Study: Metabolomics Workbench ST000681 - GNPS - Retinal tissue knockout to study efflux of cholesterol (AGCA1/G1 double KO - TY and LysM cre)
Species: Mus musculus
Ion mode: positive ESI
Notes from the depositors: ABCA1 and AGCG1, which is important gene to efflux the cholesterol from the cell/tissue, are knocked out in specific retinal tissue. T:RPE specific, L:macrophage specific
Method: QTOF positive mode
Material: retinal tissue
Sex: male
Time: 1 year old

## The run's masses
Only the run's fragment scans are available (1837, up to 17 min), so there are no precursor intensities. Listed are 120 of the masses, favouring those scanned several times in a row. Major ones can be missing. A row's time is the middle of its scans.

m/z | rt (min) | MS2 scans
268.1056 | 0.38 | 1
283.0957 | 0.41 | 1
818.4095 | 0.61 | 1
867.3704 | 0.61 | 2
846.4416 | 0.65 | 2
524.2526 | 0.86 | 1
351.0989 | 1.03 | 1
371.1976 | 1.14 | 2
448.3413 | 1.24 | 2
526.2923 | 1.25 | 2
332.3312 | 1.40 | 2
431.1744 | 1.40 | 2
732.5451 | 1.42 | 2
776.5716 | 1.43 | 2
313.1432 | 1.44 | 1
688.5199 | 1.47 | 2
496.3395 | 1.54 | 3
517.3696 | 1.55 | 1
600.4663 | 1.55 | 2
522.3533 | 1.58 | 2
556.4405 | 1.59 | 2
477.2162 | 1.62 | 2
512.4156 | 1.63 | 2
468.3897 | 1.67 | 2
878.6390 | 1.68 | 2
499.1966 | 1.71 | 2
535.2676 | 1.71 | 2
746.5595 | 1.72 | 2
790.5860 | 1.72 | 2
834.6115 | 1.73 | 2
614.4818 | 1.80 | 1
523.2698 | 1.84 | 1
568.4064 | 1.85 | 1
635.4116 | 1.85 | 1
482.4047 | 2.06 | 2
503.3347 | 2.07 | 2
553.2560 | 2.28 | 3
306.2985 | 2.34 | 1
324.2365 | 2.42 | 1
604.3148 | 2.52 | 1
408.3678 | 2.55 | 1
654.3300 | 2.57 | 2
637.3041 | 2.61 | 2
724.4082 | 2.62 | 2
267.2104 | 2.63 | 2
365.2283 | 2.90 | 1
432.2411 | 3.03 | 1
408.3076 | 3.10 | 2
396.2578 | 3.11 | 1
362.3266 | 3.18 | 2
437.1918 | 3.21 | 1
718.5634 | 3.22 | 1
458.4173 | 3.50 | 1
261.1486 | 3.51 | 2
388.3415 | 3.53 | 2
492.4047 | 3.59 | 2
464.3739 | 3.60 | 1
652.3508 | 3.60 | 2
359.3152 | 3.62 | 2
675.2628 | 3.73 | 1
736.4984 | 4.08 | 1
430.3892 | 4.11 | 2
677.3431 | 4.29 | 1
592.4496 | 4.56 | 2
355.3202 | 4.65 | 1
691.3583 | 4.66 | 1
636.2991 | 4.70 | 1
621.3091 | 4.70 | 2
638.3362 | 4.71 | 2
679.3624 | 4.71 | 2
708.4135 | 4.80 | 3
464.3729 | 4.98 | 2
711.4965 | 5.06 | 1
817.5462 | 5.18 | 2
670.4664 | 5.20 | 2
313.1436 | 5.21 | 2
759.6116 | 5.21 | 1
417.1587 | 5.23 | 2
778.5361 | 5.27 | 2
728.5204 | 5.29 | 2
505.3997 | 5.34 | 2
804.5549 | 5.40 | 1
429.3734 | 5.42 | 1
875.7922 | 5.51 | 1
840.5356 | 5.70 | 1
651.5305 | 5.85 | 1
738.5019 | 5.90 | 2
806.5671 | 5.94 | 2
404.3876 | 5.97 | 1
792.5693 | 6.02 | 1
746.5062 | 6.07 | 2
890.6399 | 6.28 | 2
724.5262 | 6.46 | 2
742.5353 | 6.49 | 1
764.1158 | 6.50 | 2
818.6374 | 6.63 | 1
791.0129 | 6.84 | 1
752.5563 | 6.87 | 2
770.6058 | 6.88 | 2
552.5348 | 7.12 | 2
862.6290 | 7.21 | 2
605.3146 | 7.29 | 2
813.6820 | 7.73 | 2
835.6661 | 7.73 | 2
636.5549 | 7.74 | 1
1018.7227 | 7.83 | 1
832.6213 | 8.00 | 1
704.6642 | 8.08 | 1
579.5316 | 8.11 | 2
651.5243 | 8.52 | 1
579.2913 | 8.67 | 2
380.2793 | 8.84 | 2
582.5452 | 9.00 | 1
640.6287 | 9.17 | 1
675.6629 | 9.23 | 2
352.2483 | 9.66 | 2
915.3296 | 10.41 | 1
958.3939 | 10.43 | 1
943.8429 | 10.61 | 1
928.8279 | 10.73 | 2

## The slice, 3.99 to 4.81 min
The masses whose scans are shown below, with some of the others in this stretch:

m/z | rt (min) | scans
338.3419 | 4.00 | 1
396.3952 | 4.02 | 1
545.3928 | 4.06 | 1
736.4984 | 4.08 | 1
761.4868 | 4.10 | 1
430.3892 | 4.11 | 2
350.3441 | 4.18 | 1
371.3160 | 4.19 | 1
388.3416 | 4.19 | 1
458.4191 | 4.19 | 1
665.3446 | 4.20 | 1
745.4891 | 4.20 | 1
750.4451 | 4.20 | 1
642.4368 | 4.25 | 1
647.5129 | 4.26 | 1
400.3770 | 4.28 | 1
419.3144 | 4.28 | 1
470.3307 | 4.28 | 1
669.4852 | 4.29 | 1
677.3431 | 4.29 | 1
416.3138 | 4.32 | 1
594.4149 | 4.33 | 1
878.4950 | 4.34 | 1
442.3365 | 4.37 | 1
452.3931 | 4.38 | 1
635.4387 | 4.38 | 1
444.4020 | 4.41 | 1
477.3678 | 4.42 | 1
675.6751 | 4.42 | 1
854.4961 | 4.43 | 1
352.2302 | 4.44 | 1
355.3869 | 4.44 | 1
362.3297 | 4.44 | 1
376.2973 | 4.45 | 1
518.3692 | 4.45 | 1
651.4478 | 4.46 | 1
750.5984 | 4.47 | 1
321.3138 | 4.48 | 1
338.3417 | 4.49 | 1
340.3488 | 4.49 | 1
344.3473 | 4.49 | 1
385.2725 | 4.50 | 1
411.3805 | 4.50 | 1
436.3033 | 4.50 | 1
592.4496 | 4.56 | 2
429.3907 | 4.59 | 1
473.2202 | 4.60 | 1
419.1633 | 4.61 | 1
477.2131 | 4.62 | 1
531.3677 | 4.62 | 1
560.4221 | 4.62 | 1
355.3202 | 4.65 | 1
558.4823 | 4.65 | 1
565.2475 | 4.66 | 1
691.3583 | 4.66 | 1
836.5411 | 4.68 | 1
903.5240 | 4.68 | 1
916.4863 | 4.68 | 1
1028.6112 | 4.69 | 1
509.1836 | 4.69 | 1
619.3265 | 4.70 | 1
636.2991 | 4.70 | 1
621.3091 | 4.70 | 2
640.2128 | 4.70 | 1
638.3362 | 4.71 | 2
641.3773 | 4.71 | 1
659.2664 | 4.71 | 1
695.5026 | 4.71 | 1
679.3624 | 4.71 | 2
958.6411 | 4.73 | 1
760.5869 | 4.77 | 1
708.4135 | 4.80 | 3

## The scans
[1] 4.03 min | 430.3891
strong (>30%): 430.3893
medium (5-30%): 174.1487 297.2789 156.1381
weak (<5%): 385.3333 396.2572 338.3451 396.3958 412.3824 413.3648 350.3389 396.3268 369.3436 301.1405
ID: Composition C25H52NO4+; not identified further. Estimated probability 1.00. Class: Fatty Acyls.
Annotated peaks: 156.1381 C9H18NO+; 174.1487 C9H20NO2+; 297.2789 C19H37O2+; 338.3451 C22H44NO+ (C3H8O3 lost); 385.3333 C23H45O4+ (C2H7N lost); 412.3824 C25H50NO3+ (H2O lost); 413.3648 C25H49O4+ (NH3 lost); 430.3893 C25H52NO4+ precursor

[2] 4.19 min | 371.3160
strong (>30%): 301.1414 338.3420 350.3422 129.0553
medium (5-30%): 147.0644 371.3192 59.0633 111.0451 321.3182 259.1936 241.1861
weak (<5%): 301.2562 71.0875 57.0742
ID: Composition C22H43O4+; not identified further. Much of the strong signal is not assigned to this ion.

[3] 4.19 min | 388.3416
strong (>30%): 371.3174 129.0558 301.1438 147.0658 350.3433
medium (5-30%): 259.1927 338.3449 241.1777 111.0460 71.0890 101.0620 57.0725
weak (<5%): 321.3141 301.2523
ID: Likely formula C22H42O4 ([M+NH4]+, ion C22H46NO4+). Estimated probability 0.97. Class: Fatty Acyls.
Annotated peaks: 129.0558 C6H9O3+; 147.0658 C6H11O4+; 259.1927 C14H27O4+; 371.3174 C22H43O4+ (NH3 lost)
Structure candidates for C22H42O4 [M+NH4]+, most likely first: Di(2-ethylhexyl) adipate, CCCCC(CC)COC(=O)CCCCC(=O)OCC(CC)CCCC (0.46); Dioctyl adipate, CCCCCCCCOC(=O)CCCCC(=O)OCCCCCCCC (0.25); none of these (0.29)

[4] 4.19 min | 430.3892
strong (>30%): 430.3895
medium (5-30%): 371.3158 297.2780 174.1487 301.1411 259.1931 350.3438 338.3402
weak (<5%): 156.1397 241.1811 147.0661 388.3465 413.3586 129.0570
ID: Best ion formula, uncertain: C25H52NO4+. This scan alone may not settle the call. Estimated probability 0.73.
Annotated peaks: 147.0661 C6H11O4+; 156.1397 C9H18NO+; 174.1487 C9H20NO2+; 297.2780 C19H37O2+; 338.3402 C22H44NO+ (C3H8O3 lost); 350.3438 C23H44NO+; 371.3158 C22H43O4+ (C3H9N lost); 430.3895 C25H52NO4+ precursor

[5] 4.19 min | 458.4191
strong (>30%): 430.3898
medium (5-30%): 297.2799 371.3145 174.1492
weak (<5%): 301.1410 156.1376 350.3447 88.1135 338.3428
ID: Best ion formula, uncertain: C27H56NO4+. This scan alone may not settle the call. Estimated probability 0.79.
Annotated peaks: 156.1376 C9H18NO+; 174.1492 C9H20NO2+; 297.2799 C19H37O2+; 371.3145 C22H43O4+ (C5H13N lost); 430.3898 C25H52NO4+ (C2H4 lost)

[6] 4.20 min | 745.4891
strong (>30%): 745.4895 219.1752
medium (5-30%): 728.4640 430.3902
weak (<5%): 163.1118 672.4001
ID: Tentatively CC(C)(C)c1cc(Cn2c(=O)n(Cc3cc(C(C)(C)C)c(O)c(C(C)(C)C)c3)c(=O)n(Cc3cc(C(C)(C)C)c(O)c(C(C)(C)C)c3)c2=O)ccc1O (C44H61N3O6, [M+NH4]+). Estimated probability 0.67.
Annotated peaks: 163.1118 C11H15O+; 219.1752 C15H23O+; 430.3902 C25H52NO4+; 728.4640 C44H62N3O6+ (NH3 lost); 745.4895 C44H65N4O6+ precursor
Structure candidates for C44H61N3O6 [M+NH4]+, most likely first: CC(C)(C)c1cc(Cn2c(=O)n(Cc3cc(C(C)(C)C)c(O)c(C(C)(C)C)c3)c(=O)n(Cc3cc(C(C)(C)C)c(O)c(C(C)(C)C)c3)c2=O)ccc1O (0.67); none of these (0.33)

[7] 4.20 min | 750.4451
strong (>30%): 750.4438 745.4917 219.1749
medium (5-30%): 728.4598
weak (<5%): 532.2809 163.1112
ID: Appears at about the same time as scan 6, and the two masses fit one molecule, C44H61N3O6, as [M+NH4]+ there and [M+Na]+ here. The ion is then C44H61N3NaO6+.

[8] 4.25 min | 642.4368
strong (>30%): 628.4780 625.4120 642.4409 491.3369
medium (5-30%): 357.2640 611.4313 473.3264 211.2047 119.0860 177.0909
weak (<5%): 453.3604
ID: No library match. No confident formula. Neutral losses: NH3 to 625.4120. Low-mass fragments fit 119.0860 C9H11+.

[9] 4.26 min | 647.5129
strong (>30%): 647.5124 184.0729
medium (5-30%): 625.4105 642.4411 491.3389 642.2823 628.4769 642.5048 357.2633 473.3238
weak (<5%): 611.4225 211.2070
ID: Fragments are those of a sphingomyelin. Mass fits SM 30:1;O2, C35H71N2O6P, as [M+H]+. Sum composition; the individual chains are not resolved.
Annotated peaks: 184.0729 C5H15NO4P+; 647.5124 C35H72N2O6P+ precursor

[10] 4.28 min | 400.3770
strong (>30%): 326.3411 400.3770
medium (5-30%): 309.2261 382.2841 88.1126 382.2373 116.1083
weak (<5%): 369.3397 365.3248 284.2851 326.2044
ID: Best ion formula, uncertain: C24H50NO3+. Estimated probability 0.86.
Annotated peaks: 88.1126 C5H14N+; 116.1083 C6H14NO+; 326.3411 C21H44NO+ (C3H6O2 lost); 369.3397 C23H45O3+ (CH5N lost); 400.3770 C24H50NO3+ precursor

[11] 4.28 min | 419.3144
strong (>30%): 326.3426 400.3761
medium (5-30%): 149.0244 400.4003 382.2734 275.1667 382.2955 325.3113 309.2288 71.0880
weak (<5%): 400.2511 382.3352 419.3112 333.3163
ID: Likely formula C26H42O4 ([M+H]+, ion C26H43O4+). Much of the strong signal is not assigned to this ion.

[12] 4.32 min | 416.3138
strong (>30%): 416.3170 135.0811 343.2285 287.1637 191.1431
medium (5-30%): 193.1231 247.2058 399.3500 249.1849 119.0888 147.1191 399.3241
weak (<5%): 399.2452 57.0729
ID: Composition C26H42NO3+; not identified further. Estimated probability 0.93.
Annotated peaks: 135.0811 C9H11O+; 191.1431 C13H19O+; 193.1231 C12H17O2+; 247.2058 C17H27O+; 249.1849 C16H25O2+; 287.1637 C18H23O3+; 343.2285 C22H31O3+ (C4H11N lost); 416.3170 C26H42NO3+ precursor
Structure candidates for C26H38O3 [M+NH4]+, most likely first: CC(C)(C)c1ccc(OCCCOCCCOc2ccc(C(C)(C)C)cc2)cc1 (in silico) (0.11); none of these (0.89)

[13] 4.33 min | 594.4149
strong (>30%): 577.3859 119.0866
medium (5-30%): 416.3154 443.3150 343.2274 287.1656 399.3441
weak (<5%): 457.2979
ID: Best ion formula, uncertain: C37H56NO5+. Estimated probability 0.51.
Annotated peaks: 119.0866 C9H11+; 287.1656 C18H23O3+; 343.2274 C22H31O3+; 416.3154 C26H42NO3+; 443.3150 C28H43O4+; 457.2979 C28H41O5+; 577.3859 C37H53O5+ (NH3 lost)

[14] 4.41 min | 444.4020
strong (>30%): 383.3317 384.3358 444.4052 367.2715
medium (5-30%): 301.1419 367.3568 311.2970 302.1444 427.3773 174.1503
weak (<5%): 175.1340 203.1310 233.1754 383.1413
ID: Best ion formula, uncertain: C26H54NO4+. This scan alone may not settle the call. Much of the strong signal is not assigned to this ion.

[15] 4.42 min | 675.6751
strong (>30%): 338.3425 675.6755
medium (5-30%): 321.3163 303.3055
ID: Composition C44H87N2O2+; not identified further. Estimated probability 0.98.
Annotated peaks: 303.3055 C22H39+; 321.3163 C22H41O+; 338.3425 C22H44NO+; 675.6755 C44H87N2O2+ precursor

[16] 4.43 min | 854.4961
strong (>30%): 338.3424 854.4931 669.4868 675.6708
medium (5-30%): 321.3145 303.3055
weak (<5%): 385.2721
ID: phosphatidylserine; PS 42:11; C48H72NO10P; [M+H]+.
Annotated peaks: 303.3055 C22H39+; 321.3145 C22H41O+; 338.3424 C22H44NO+; 854.4931 C48H73NO10P+ precursor

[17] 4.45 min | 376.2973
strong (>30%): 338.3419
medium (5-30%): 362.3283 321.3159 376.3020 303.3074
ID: Composition C22H43KNO+; not identified further. Another ion of the same compound would help confirm this. Much of the strong signal is not assigned to this ion.

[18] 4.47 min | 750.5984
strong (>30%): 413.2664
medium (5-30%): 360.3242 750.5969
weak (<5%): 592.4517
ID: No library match. Ranked ion formulas (unconfirmed): C41H85NO8P+ 0.49.

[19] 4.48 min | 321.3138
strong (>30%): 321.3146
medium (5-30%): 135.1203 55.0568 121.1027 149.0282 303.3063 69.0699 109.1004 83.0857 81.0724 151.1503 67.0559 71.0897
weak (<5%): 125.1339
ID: Composition C22H41O+; not identified further.

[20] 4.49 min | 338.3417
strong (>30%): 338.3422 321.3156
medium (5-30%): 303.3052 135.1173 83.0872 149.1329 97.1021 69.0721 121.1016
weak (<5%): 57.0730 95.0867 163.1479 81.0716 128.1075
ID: Composition C22H44NO+; not identified further. Estimated probability 1.00.
Annotated peaks: 95.0867 C7H11+; 97.1021 C7H13+; 121.1016 C9H13+; 128.1075 C7H14NO+; 135.1173 C10H15+; 149.1329 C11H17+; 163.1479 C12H19+; 303.3052 C22H39+ (H2O + NH3 lost); 321.3156 C22H41O+ (NH3 lost); 338.3422 C22H44NO+ precursor

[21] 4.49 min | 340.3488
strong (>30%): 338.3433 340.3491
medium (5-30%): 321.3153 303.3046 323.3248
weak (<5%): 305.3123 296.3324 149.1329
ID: Best ion formula, uncertain: C22H44NO+. What was isolated is the M+2 isotope of that ion. Estimated probability 0.76.

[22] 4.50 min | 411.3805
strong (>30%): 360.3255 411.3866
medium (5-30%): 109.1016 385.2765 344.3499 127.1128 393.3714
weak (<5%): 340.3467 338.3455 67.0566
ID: Best ion formula, uncertain: C26H51O3+. This scan alone may not settle the call. Much of the strong signal is not assigned to this ion.

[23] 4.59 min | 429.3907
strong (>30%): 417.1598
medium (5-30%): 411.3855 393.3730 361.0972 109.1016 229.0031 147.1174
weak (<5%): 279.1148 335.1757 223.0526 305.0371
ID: Best ion formula, uncertain: C26H53O4+. Much of the strong signal is not assigned to this ion.

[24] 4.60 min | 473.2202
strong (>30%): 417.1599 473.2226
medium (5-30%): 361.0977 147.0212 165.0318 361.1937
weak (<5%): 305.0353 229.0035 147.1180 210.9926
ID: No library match. Ranked ion formulas (unconfirmed): C23H39O6P2+ 0.31. Neutral losses: C4H8 to 417.1599.

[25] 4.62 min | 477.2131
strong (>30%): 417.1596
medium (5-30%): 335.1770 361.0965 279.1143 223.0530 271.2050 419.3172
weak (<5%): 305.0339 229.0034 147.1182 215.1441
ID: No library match. Ranked ion formulas (unconfirmed): C20H40NaO7P2+ 0.10.

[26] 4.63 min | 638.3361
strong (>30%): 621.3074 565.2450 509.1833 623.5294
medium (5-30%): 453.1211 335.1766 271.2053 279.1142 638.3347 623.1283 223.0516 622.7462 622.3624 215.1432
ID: Best ion formula, uncertain: C33H54NO7P2+. Estimated probability 0.59.
Annotated peaks: 215.1432 C15H19O+; 271.2053 C19H27O+; 453.1211 C21H27O7P2+; 509.1833 C25H35O7P2+; 565.2450 C29H43O7P2+ (C4H11N lost); 621.3074 C33H51O7P2+ (NH3 lost); 638.3347 C33H54NO7P2+ precursor
Structure candidates for C33H50O7P2 [M+NH4]+, most likely first: CC(C)(C)c1ccc(OP2OCC3(CO2)COP(=O)(Oc2ccc(C(C)(C)C)cc2C(C)(C)C)OC3)c(C(C)(C)C)c1 (0.39); none of these (0.61)

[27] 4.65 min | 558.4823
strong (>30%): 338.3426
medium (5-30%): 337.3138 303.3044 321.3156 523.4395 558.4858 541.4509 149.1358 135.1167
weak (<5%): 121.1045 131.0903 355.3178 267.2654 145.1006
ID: Best ion formula, uncertain: C36H64NO3+. This scan alone may not settle the call. Estimated probability 0.71.
Annotated peaks: 135.1167 C10H15+; 303.3044 C22H39+; 321.3156 C22H41O+; 338.3426 C22H44NO+; 558.4858 C36H64NO3+ precursor

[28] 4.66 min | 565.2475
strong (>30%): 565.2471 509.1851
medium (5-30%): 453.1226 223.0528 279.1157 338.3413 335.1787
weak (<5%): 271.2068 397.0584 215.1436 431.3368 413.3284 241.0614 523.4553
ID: Best ion formula, uncertain: C29H43O7P2+. Estimated probability 0.58.
Annotated peaks: 215.1436 C15H19O+; 223.0528 C11H12O3P+; 271.2068 C19H27O+; 397.0584 C17H19O7P2+; 453.1226 C21H27O7P2+; 509.1851 C25H35O7P2+ (C4H8 lost); 565.2471 C29H43O7P2+ precursor

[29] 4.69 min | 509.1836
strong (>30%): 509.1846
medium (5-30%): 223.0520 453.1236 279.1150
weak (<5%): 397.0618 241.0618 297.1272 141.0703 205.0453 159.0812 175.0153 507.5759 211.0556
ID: Likely metal adduct ion. Estimated probability 0.66.

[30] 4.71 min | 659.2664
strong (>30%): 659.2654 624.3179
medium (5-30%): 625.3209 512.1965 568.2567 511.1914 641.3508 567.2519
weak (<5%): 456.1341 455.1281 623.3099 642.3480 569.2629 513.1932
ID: Best ion formula, uncertain: C33H50KO7P2+. Another ion of the same compound would help confirm this.

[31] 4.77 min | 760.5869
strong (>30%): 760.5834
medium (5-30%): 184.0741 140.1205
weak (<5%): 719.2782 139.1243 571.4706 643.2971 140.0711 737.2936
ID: Level 3: PC 34:1 | C42H82NO8P | [M+H]+.
Annotated peaks: 184.0741 C5H15NO4P+; 760.5834 C42H83NO8P+ precursor

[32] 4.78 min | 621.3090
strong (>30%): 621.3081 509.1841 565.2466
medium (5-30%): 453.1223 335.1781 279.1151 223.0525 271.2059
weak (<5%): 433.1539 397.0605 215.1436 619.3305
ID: Likely formula C33H50O7P2 ([M+H]+, ion C33H51O7P2+). Estimated probability 0.94.
Annotated peaks: 215.1436 C15H19O+; 223.0525 C11H12O3P+; 271.2059 C19H27O+; 279.1151 C15H20O3P+; 397.0605 C17H19O7P2+; 433.1539 C19H31O7P2+; 453.1223 C21H27O7P2+; 509.1841 C25H35O7P2+; 565.2466 C29H43O7P2+ (C4H8 lost); 621.3081 C33H51O7P2+ precursor

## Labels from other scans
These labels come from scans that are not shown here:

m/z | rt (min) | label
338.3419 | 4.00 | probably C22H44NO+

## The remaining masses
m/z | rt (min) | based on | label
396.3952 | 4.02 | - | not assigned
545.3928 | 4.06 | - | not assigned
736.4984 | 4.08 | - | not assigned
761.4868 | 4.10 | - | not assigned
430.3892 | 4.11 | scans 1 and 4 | C25H52NO4+
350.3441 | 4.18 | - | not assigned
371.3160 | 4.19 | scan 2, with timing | probably [M+H]+ of the molecule that gives 388.3416 (C22H42O4)
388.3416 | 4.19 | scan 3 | probably C22H42O4 [M+NH4]+
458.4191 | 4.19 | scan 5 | tentatively C27H56NO4+
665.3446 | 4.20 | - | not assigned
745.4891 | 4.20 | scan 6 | tentatively CC(C)(C)c1cc(Cn2c(=O)n(Cc3cc(C(C)(C)C)c(O)c(C(C)(C)C)c3)c(=O)n(Cc3cc(C(C)(C)C)c(O)c(C(C)(C)C)c3)c2=O)ccc1O, C44H61N3O6 [M+NH4]+, usually a lab contaminant
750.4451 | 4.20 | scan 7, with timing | probably [M+Na]+ of the molecule that gives 745.4891 (C44H61N3O6), usually a lab contaminant
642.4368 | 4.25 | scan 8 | not assigned
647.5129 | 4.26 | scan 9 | SM 30:1;O2, C35H71N2O6P [M+H]+
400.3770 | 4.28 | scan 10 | tentatively C24H50NO3+
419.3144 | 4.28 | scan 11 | probably C26H42O4 [M+H]+ (the spectrum may be mixed)
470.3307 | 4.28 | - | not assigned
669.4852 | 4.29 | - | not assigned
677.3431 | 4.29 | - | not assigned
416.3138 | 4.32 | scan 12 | C26H42NO3+
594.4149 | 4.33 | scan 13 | tentatively C37H56NO5+
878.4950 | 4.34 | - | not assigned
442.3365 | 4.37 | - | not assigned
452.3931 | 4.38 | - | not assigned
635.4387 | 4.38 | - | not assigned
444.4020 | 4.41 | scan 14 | tentatively C26H54NO4+ (the spectrum may be mixed)
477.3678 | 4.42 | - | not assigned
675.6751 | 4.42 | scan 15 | C44H87N2O2+
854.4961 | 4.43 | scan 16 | PS 42:11, C48H72NO10P [M+H]+
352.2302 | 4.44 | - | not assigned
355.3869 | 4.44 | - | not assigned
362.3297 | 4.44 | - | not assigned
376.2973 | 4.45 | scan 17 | probably C22H43KNO+ (the spectrum may be mixed)
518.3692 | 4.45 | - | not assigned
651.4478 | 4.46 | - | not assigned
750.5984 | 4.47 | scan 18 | not assigned
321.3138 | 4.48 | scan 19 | probably C22H41O+
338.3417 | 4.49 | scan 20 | C22H44NO+
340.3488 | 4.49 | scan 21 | perhaps an isotope peak of C22H44NO+
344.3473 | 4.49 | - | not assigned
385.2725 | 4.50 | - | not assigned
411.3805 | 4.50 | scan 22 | tentatively C26H51O3+ (the spectrum may be mixed)
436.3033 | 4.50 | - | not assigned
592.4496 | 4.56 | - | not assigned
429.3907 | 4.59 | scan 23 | tentatively C26H53O4+ (the spectrum may be mixed)
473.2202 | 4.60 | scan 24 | not assigned
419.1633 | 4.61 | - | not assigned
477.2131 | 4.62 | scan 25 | not assigned
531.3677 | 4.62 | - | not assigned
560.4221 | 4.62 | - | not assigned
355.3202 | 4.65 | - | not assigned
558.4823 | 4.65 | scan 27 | tentatively C36H64NO3+
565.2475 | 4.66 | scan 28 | tentatively C29H43O7P2+
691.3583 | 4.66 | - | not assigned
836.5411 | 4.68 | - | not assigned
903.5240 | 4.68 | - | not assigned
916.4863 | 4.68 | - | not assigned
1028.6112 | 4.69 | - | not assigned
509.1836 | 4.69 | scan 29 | probably a metal adduct ion
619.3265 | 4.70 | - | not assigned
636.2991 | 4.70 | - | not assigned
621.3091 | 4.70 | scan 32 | probably C33H50O7P2 [M+H]+
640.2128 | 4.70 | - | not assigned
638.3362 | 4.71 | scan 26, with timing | probably [M+NH4]+ of the molecule that gives 621.3091 (C33H50O7P2)
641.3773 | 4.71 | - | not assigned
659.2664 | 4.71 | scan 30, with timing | probably [M+K]+ of the molecule that gives 621.3091 (C33H50O7P2)
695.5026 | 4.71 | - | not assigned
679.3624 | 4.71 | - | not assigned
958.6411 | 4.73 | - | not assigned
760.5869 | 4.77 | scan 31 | PC 34:1, C42H82NO8P [M+H]+
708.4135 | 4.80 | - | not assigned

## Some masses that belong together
- At 4.19 min, 2 masses probably come from one molecule, C22H42O4: 388.3416 [M+NH4]+ and 371.3160 [M+H]+.
- At 4.20 min, 2 masses probably come from one molecule, tentatively CC(C)(C)c1cc(Cn2c(=O)n(Cc3cc(C(C)(C)C)c(O)c(C(C)(C)C)c3)c(=O)n(Cc3cc(C(C)(C)C)c(O)c(C(C)(C)C)c3)c2=O)ccc1O (C44H61N3O6), usually a lab contaminant: 745.4891 [M+NH4]+ and 750.4451 [M+Na]+.
- At 4.70 min, 3 masses probably come from one molecule, C33H50O7P2: 621.3091 [M+H]+, 638.3362 [M+NH4]+ and 659.2664 [M+K]+.